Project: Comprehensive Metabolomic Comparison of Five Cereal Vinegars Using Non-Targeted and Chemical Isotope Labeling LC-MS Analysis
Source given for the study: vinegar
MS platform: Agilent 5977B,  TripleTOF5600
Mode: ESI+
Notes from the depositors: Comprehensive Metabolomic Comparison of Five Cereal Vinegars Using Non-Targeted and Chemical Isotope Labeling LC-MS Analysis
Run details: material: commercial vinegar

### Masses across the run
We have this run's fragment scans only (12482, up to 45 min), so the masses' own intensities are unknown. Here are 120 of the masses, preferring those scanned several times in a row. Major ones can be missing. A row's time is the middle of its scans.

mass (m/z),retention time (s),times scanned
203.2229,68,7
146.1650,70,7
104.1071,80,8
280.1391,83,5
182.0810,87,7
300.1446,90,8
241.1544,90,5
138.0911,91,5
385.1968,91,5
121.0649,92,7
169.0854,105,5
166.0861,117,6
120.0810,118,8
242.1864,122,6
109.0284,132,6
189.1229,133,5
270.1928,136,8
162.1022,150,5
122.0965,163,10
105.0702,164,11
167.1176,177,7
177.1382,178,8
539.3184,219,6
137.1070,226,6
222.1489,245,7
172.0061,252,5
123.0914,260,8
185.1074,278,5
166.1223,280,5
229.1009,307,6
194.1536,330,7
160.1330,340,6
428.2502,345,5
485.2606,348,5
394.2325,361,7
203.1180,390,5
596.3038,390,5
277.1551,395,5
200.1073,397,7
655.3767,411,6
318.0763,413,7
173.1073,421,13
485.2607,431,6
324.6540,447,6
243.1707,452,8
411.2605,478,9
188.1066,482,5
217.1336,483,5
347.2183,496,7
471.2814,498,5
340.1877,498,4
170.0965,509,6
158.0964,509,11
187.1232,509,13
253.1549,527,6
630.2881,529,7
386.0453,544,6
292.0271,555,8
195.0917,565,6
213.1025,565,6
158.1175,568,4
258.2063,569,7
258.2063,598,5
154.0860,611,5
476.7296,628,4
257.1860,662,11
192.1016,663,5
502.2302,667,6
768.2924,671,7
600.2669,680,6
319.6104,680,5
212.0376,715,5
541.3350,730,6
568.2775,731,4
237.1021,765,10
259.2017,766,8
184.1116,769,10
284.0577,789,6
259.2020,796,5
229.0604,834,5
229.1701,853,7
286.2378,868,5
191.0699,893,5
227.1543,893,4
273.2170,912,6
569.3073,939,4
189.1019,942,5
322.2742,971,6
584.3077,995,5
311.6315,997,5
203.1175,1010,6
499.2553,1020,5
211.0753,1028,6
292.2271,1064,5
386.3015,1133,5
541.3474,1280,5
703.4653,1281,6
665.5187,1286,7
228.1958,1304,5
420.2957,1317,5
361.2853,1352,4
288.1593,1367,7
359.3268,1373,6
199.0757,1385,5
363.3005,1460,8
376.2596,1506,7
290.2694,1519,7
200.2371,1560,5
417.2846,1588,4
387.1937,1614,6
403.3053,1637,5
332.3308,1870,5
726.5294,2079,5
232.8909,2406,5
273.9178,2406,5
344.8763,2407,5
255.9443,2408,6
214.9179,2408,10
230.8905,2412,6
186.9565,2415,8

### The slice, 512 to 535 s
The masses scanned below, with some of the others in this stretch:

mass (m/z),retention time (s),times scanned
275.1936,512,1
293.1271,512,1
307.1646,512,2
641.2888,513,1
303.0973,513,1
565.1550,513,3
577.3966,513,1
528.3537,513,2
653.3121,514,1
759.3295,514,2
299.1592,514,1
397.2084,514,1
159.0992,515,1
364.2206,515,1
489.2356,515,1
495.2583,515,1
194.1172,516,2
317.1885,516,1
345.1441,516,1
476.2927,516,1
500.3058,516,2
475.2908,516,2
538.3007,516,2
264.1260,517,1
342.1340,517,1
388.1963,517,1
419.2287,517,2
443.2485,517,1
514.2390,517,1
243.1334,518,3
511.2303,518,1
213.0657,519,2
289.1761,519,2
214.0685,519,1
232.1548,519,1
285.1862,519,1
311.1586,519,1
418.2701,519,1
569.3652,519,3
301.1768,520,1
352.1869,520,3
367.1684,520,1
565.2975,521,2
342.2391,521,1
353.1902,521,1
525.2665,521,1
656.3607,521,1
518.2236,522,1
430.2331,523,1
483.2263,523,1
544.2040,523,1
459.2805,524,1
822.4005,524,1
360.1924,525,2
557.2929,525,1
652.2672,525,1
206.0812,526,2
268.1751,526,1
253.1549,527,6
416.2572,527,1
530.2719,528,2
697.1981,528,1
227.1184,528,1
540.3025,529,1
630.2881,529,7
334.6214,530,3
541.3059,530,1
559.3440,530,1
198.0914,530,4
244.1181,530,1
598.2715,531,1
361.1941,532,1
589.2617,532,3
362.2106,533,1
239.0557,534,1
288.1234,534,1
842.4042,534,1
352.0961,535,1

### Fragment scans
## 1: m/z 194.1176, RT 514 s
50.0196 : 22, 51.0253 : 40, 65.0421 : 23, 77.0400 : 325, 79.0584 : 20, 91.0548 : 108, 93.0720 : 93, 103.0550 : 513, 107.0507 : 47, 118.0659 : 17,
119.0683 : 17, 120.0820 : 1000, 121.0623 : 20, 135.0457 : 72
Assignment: Best ion formula, uncertain: C11H16NO2+. This ion alone may not settle the call. Estimated probability 0.60.
Fragment ions:
- 91.0548: C7H7+
- 103.0550: C8H7+ (C3H9NO2 lost)
- 120.0820: C8H10N+ (C3H6O2 lost)

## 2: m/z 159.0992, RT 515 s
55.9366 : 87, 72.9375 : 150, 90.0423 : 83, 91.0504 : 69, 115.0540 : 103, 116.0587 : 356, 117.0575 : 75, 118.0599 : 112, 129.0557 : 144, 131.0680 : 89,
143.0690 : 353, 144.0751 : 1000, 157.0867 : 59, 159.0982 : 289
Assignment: Best ion formula, uncertain: C11H12N+. What was isolated is the M+1 isotope of that ion.

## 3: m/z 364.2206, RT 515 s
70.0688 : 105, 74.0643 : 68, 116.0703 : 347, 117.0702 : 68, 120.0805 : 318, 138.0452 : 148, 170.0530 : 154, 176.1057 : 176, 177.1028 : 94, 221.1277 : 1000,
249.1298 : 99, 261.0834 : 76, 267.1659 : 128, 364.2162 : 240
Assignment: Best ion formula, uncertain: C17H31N3NaO4+. This ion alone may not settle the call. Estimated probability 0.64.
Fragment ions:
- 116.0703: C5H10NO2+
- 117.0702: C9H9+
- 120.0805: C8H10N+
- 170.0530: C4H9N3NaO3+
- 176.1057: C9H15NNaO+
- 177.1028: C10H13N2O+

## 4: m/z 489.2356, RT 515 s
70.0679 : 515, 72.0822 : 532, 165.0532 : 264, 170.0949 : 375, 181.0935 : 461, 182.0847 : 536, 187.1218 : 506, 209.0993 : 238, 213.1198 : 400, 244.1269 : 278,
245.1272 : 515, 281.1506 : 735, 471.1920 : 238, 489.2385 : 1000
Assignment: No confident match or formula.

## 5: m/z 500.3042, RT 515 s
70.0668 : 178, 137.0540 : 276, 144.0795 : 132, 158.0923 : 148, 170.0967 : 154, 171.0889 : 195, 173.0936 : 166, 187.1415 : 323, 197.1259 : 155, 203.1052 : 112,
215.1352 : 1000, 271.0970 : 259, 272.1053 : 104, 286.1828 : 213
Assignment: Low-mass fragments fit 170.0967 C12H12N+, 158.0923 C6H12N3O2+.

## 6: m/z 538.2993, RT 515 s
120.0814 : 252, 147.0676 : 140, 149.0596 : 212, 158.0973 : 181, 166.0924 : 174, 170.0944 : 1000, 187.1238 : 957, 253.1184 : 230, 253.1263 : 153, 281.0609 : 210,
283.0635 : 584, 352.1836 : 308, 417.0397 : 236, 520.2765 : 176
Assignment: Low-mass fragments fit 158.0973 C11H12N+, 120.0814 C8H10N+. Commonly read as 120.0814 (phenylalanine immonium), though other structures fit.

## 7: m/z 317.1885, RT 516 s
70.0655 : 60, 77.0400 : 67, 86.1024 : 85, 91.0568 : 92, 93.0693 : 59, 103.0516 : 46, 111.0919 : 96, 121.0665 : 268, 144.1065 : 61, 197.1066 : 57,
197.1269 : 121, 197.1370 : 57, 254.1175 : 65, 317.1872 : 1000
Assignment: Low-mass fragments fit 111.0919 C6H11N2+, 70.0655 C4H8N+. Commonly read as 70.0655 (proline immonium), though other structures fit.

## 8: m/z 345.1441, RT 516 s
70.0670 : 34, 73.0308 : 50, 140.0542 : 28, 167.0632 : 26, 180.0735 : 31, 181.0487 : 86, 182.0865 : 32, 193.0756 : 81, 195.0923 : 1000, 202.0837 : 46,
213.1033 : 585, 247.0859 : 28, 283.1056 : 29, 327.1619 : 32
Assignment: Ion C18H21N2O5+, likely [M+H]+ of C18H20N2O5; structure open. Estimated probability 0.74.
Chance of each structure for C18H20N2O5 [M+H]+:
- OC1COC(OCCc2nccc3c2[nH]c2ccccc23)C(O)C1O (in silico): 0.13
- not listed: 0.87
Fragment ions:
- 193.0756: C13H9N2+
- 195.0923: C13H11N2+
- 213.1033: C13H13N2O+

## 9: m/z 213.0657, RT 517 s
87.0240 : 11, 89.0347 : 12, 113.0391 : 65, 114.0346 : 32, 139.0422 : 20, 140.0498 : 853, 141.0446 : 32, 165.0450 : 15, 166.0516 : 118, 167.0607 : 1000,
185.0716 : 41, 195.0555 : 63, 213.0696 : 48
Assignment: Ion C12H9N2O2+, likely [M+H]+ of C12H8N2O2; structure open. Estimated probability 0.99.
Fragment ions:
- 113.0391: C9H5+
- 140.0498: C10H6N+ (C2H3NO2 lost)
- 167.0607: C11H7N2+ (CH2O2 lost)
- 185.0716: C11H9N2O+ (CO lost)
- 195.0555: C12H7N2O+ (H2O lost)

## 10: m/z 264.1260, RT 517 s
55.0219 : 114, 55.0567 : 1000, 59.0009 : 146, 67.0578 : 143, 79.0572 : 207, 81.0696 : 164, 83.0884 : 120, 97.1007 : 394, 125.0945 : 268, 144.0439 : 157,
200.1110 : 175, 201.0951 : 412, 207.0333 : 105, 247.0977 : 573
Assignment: Ion C11H22NO4S+, likely [M+H]+ of C11H21NO4S; structure open.

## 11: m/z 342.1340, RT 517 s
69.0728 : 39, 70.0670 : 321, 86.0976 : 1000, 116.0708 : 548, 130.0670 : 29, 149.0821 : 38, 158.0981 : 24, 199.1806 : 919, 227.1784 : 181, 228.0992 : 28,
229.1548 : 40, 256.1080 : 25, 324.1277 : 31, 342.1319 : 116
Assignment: Low-mass fragments fit 116.0708 C5H10NO2+, 86.0976 C5H12N+. Commonly read as 86.0976 (leucine or isoleucine immonium), though other structures fit.

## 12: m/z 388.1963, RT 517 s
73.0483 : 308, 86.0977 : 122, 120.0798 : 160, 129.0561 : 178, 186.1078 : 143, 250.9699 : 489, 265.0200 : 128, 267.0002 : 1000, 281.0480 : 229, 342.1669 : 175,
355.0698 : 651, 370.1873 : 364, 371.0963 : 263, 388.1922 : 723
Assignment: Neutral losses: H2O to 370.1873. Low-mass fragments fit 86.0977 C5H12N+.

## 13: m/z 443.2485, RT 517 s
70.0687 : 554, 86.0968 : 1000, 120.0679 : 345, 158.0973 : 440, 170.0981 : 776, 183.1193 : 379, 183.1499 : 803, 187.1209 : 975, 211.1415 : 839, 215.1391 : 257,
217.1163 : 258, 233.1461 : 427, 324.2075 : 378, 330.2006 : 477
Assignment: Low-mass fragments fit 170.0981 C12H12N+, 158.0973 C11H12N+, 86.0968 C5H12N+. Commonly read as 86.0968 (leucine or isoleucine immonium), though other structures fit.

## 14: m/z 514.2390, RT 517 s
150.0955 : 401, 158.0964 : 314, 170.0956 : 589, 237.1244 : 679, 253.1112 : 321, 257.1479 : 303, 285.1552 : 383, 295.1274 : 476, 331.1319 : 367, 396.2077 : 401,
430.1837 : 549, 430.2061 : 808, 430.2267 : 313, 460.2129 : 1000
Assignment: Low-mass fragments fit 158.0964 C11H12N+.

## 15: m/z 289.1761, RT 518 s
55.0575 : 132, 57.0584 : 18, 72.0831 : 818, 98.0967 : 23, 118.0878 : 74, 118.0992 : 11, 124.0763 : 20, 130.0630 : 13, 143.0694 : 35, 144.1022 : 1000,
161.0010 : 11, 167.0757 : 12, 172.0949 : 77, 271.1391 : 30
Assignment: Ion C13H25N2O5+, likely [M+H]+ of C13H24N2O5; structure open. This ion alone may not settle the call. Estimated probability 0.82.
Fragment ions:
- 144.1022: C7H14NO2+

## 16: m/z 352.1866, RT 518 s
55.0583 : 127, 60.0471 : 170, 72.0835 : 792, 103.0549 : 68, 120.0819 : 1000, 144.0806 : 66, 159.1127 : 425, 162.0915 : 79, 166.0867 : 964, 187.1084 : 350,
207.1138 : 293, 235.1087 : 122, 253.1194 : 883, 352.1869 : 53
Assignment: Ion formula C17H26N3O5+; adduct and structure open. Estimated probability 1.00. Class: Polypeptides.
Fragment ions:
- 103.0549: C8H7+
- 120.0819: C8H10N+
- 144.0806: C10H10N+
- 159.1127: C7H15N2O2+
- 162.0915: C10H12NO+
- 166.0867: C9H12NO2+
- 187.1084: C8H15N2O3+
- 207.1138: C11H15N2O2+
- 235.1087: C12H15N2O3+
- 253.1194: C12H17N2O4+ (C5H9NO lost)
- 352.1869: precursor

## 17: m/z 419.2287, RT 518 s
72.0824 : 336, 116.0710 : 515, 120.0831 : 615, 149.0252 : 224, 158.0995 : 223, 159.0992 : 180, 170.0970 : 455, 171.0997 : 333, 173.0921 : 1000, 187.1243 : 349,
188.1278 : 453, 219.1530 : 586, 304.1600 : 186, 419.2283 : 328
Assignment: Ion C21H31N4O5+, likely [M+H]+ of C21H30N4O5; structure open. This scan alone may not settle the call. Estimated probability 0.85.
Chance of each structure for C21H30N4O5 [M+H]+:
- CC(C)C(N)C(=O)NC(Cc1ccccc1)C(=O)NCC(=O)N1CCCC1C(=O)O (in silico): 0.16
- not listed: 0.84
Fragment ions:
- 116.0710: C5H10NO2+
- 170.0970: C12H12N+
- 173.0921: C7H13N2O3+
- 187.1243: C12H15N2+
- 188.1278: C9H18NO3+
- 304.1600: C20H20N2O+•
- 419.2283: precursor

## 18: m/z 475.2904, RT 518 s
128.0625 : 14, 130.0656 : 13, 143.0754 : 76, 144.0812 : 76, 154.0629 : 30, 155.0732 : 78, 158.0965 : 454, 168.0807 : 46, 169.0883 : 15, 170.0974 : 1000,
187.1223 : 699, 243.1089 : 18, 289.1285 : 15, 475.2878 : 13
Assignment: Low-mass fragments fit 170.0974 C12H12N+, 158.0965 C11H12N+, 144.0812 C10H10N+.

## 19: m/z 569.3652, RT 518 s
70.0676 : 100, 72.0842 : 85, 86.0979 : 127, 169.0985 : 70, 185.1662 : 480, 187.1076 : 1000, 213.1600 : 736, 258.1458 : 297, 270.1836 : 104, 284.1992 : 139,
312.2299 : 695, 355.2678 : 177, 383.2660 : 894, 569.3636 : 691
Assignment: Ion C27H49N6O7+, likely [M+H]+ of C27H48N6O7; structure open. Estimated probability 0.99. Class: Polypeptides.
Fragment ions:
- 169.0985: C8H13N2O2+
- 185.1662: C10H21N2O+
- 187.1076: C8H15N2O3+
- 213.1600: C11H21N2O2+
- 258.1458: C11H20N3O4+
- 312.2299: C16H30N3O3+
- 355.2678: C13H35N6O5+
- 383.2660: C19H35N4O4+
- 569.3636: precursor

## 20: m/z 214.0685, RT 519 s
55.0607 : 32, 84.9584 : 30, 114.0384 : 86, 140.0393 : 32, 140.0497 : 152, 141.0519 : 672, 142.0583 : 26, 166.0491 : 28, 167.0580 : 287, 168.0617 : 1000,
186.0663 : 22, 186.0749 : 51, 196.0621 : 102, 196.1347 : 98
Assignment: Ion formula C12H9N2O2+; adduct and structure open. What was isolated is the M+1 isotope of that ion.

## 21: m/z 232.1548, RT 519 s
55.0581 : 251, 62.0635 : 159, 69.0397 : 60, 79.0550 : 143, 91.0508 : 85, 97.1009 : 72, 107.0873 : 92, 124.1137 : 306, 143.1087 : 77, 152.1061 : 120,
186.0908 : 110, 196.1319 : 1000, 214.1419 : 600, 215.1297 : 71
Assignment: Best ion formula, uncertain: C11H22NO4+. This scan alone may not settle the call.

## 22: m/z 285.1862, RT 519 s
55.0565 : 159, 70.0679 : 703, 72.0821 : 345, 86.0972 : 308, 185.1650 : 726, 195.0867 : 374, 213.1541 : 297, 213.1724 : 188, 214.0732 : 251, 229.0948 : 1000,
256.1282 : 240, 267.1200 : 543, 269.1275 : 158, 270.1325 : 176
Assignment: Low-mass fragments fit 86.0972 C5H12N+, 72.0821 C4H10N+. Commonly read as 86.0972 (leucine or isoleucine immonium), though other structures fit.

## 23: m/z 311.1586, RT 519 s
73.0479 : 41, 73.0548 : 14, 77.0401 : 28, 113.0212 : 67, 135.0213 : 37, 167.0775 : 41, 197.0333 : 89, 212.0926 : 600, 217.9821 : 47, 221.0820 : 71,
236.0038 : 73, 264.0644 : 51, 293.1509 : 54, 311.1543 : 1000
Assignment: Candidate ion formulas, none certain: C15H23N2O5+ 0.54. If right, neutral C15H22N2O5, [M+H]+. If C15H23N2O5+: peaks explained: 293.1509 C15H21N2O4+, 221.0820 C12H13O4+, 212.0926 C10H14NO4+.

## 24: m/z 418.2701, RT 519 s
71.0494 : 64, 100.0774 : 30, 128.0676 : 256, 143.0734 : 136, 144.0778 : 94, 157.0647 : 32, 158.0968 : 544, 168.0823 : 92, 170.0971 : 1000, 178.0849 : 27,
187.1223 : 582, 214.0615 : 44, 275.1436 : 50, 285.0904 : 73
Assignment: Low-mass fragments fit 170.0971 C12H12N+, 158.0968 C11H12N+.

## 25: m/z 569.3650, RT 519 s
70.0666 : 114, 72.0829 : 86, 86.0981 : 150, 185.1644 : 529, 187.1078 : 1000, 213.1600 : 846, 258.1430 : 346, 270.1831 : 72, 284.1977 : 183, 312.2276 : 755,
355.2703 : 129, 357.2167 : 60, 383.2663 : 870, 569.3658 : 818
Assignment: Ion C27H49N6O7+, likely [M+H]+ of C27H48N6O7; structure open. Estimated probability 0.99. Class: Polypeptides.
Fragment ions:
- 185.1644: C10H21N2O+
- 187.1078: C8H15N2O3+
- 213.1600: C11H21N2O2+
- 258.1430: C6H20N5O6+
- 270.1831: C13H24N3O3+
- 284.1977: C14H26N3O3+
- 355.2703: C18H35N4O3+
- 383.2663: C19H35N4O4+
- 569.3658: precursor

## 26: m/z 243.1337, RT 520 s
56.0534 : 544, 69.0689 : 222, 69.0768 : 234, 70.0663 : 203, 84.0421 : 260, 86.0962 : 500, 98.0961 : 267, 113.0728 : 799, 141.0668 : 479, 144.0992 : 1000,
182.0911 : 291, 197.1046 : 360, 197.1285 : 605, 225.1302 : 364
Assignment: Best ion formula, uncertain: C11H19N2O4+. This scan alone may not settle the call.

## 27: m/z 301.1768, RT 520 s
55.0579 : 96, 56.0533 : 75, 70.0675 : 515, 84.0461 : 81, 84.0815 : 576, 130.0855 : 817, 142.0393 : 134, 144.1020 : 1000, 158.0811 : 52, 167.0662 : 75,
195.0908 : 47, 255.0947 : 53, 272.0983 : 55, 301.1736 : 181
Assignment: Ion C14H25N2O5+, likely [M+H]+ of C14H24N2O5; structure open. Estimated probability 0.87. Class: Carboxylic acids and derivatives.
Fragment ions:
- 84.0815: C5H10N+
- 130.0855: C6H12NO2+
- 144.1020: C7H14NO2+
- 158.0811: C7H12NO3+
- 167.0662: C4H11N2O5+
- 301.1736: precursor

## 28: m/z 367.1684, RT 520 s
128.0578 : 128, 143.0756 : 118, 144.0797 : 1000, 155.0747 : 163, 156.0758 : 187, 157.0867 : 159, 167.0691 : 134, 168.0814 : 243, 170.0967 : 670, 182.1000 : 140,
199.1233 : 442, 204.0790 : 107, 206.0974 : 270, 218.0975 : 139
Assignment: Best ion formula, uncertain: C18H27N2O4S+. Estimated probability 0.59.
Fragment ions:
- 157.0867: C8H13O3+
- 168.0814: C12H10N+
- 170.0967: C12H12N+
- 182.1000: C10H16NS+
- 199.1233: C13H15N2+
- 204.0790: C12H12O3+•
- 206.0974: C15H12N+
- 218.0975: C16H12N+

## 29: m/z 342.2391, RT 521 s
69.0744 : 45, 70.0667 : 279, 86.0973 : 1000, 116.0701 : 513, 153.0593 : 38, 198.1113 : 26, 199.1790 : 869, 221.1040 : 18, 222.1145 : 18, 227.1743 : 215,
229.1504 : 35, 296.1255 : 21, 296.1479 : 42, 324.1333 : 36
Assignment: Low-mass fragments fit 116.0701 C5H10NO2+, 86.0973 C5H12N+. Commonly read as 86.0973 (leucine or isoleucine immonium), though other structures fit.

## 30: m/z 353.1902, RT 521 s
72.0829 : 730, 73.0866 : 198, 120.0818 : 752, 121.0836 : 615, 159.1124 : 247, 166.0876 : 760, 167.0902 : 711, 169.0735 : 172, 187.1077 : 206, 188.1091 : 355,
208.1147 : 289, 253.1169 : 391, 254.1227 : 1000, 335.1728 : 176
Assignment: Ion formula C17H26N3O5+; adduct and structure open. What was isolated is the M+1 isotope of that ion.

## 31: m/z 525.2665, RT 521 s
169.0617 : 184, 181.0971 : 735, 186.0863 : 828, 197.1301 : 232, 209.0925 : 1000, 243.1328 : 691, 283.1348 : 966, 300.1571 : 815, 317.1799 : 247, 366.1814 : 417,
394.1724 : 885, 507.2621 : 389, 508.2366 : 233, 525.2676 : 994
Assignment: Ion C23H37N6O8+, likely [M+H]+ of C23H36N6O8; structure open. Estimated probability 0.98. Class: Polypeptides.
Fragment ions:
- 169.0617: C7H9N2O3+
- 181.0971: C9H13N2O2+
- 197.1301: C10H17N2O2+
- 209.0925: C10H13N2O3+
- 243.1328: C9H17N5O3+•
- 300.1571: C13H22N3O5+
- 317.1799: C8H25N6O7+
- 366.1814: C21H24N3O3+
- 394.1724: C17H24N5O6+
- 525.2676: precursor

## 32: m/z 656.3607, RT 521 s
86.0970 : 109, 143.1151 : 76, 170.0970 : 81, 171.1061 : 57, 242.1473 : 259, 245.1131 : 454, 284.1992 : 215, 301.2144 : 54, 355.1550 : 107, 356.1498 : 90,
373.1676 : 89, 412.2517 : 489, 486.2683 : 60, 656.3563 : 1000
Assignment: Low-mass fragments fit 170.0970 C12H12N+, 86.0970 C5H12N+. Commonly read as 86.0970 (leucine or isoleucine immonium), though other structures fit.

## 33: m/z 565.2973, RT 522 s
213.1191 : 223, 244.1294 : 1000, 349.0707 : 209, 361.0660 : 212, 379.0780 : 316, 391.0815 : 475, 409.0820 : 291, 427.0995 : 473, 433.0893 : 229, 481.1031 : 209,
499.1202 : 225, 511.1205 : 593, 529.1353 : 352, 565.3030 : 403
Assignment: Best ion formula, uncertain: C26H41N6O8+. This spectrum alone may not be enough to confirm it. Much of the strong signal is not assigned to this ion.

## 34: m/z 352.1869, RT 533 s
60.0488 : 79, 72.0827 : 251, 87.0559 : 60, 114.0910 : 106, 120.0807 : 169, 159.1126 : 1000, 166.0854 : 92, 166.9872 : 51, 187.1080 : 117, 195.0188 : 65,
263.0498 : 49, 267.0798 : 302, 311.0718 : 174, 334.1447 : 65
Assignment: Ion C17H26N3O5+, likely [M+H]+ of C17H25N3O5; structure open. Estimated probability 0.98. Class: Polypeptides.
Chance of each structure for C17H25N3O5 [M+H]+:
- Ser-Val-Phe, CC(C)C(NC(=O)C(N)CO)C(=O)NC(Cc1ccccc1)C(=O)O: 0.46
- not listed: 0.54
Fragment ions:
- 87.0559: C3H7N2O+
- 114.0910: C6H12NO+
- 120.0807: C8H10N+
- 159.1126: C7H15N2O2+
- 187.1080: C8H15N2O3+

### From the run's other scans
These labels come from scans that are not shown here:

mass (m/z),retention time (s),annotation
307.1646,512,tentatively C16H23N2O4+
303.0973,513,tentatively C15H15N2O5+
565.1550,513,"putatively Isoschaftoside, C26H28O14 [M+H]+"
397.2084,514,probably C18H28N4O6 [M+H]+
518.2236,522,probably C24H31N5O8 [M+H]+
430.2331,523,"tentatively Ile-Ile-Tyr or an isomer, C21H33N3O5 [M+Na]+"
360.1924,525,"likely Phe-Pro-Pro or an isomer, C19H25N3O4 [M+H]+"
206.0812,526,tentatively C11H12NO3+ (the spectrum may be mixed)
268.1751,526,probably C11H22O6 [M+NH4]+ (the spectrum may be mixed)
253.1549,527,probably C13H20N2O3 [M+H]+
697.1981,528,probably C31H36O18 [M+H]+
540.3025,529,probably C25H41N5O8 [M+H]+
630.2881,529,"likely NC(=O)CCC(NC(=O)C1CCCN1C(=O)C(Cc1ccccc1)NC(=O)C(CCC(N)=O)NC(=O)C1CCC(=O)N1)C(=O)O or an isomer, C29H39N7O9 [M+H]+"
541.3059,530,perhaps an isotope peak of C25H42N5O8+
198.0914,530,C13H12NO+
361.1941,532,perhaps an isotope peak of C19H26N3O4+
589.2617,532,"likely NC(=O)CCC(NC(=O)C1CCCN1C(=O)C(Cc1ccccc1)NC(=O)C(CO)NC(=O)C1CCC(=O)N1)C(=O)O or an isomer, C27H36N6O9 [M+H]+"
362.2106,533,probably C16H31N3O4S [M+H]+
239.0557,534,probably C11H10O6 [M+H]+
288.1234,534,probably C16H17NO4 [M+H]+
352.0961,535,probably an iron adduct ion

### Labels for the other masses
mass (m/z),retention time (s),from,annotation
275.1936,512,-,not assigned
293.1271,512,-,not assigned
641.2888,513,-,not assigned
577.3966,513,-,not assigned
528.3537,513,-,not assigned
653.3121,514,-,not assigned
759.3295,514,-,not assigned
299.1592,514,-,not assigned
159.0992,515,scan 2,perhaps an isotope peak of C11H12N+
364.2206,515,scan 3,tentatively C17H31N3NaO4+
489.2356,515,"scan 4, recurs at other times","not assigned (perhaps background, or a peak's tail)"
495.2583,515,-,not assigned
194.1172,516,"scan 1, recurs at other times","tentatively C11H16NO2+ (perhaps background, or a peak's tail)"
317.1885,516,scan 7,not assigned
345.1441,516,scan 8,probably C18H20N2O5 [M+H]+
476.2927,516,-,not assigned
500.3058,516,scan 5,not assigned
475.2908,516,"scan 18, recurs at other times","not assigned (perhaps background, or a peak's tail)"
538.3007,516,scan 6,not assigned
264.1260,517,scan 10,probably C11H21NO4S [M+H]+
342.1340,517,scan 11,not assigned
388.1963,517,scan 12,not assigned
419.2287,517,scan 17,probably C21H30N4O5 [M+H]+
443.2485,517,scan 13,not assigned
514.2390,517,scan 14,not assigned
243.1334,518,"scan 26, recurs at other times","tentatively C11H19N2O4+ (perhaps background, or a peak's tail)"
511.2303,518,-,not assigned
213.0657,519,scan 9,probably C12H8N2O2 [M+H]+
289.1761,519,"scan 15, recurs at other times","probably C13H24N2O5 [M+H]+ (perhaps background, or a peak's tail)"
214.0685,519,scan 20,perhaps an isotope peak of C12H9N2O2+
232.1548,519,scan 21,tentatively C11H22NO4+
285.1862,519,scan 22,not assigned
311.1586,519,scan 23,not assigned
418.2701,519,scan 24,not assigned
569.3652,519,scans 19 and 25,probably C27H48N6O7 [M+H]+
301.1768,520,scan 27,probably C14H24N2O5 [M+H]+
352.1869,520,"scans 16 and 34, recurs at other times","probably C17H25N3O5 [M+H]+ (perhaps background, or a peak's tail)"
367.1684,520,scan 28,tentatively C18H27N2O4S+
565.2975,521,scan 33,tentatively C26H41N6O8+ (the spectrum may be mixed)
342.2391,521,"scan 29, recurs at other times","not assigned (perhaps background, or a peak's tail)"
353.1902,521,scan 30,perhaps an isotope peak of C17H26N3O5+
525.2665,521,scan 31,probably C23H36N6O8 [M+H]+
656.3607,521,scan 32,not assigned
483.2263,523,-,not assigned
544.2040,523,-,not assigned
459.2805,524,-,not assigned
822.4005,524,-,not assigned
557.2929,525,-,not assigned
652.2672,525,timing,probably [M+Na]+ of the molecule that gives 630.2881 (C29H39N7O9)
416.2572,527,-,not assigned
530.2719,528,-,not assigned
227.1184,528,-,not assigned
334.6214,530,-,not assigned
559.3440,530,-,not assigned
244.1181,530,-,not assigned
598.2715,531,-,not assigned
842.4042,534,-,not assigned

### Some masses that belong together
- At 529 s, 2 masses probably come from one molecule, likely NC(=O)CCC(NC(=O)C1CCCN1C(=O)C(Cc1ccccc1)NC(=O)C(CCC(N)=O)NC(=O)C1CCC(=O)N1)C(=O)O or an isomer (C29H39N7O9): 630.2881 [M+H]+ and 652.2672 [M+Na]+.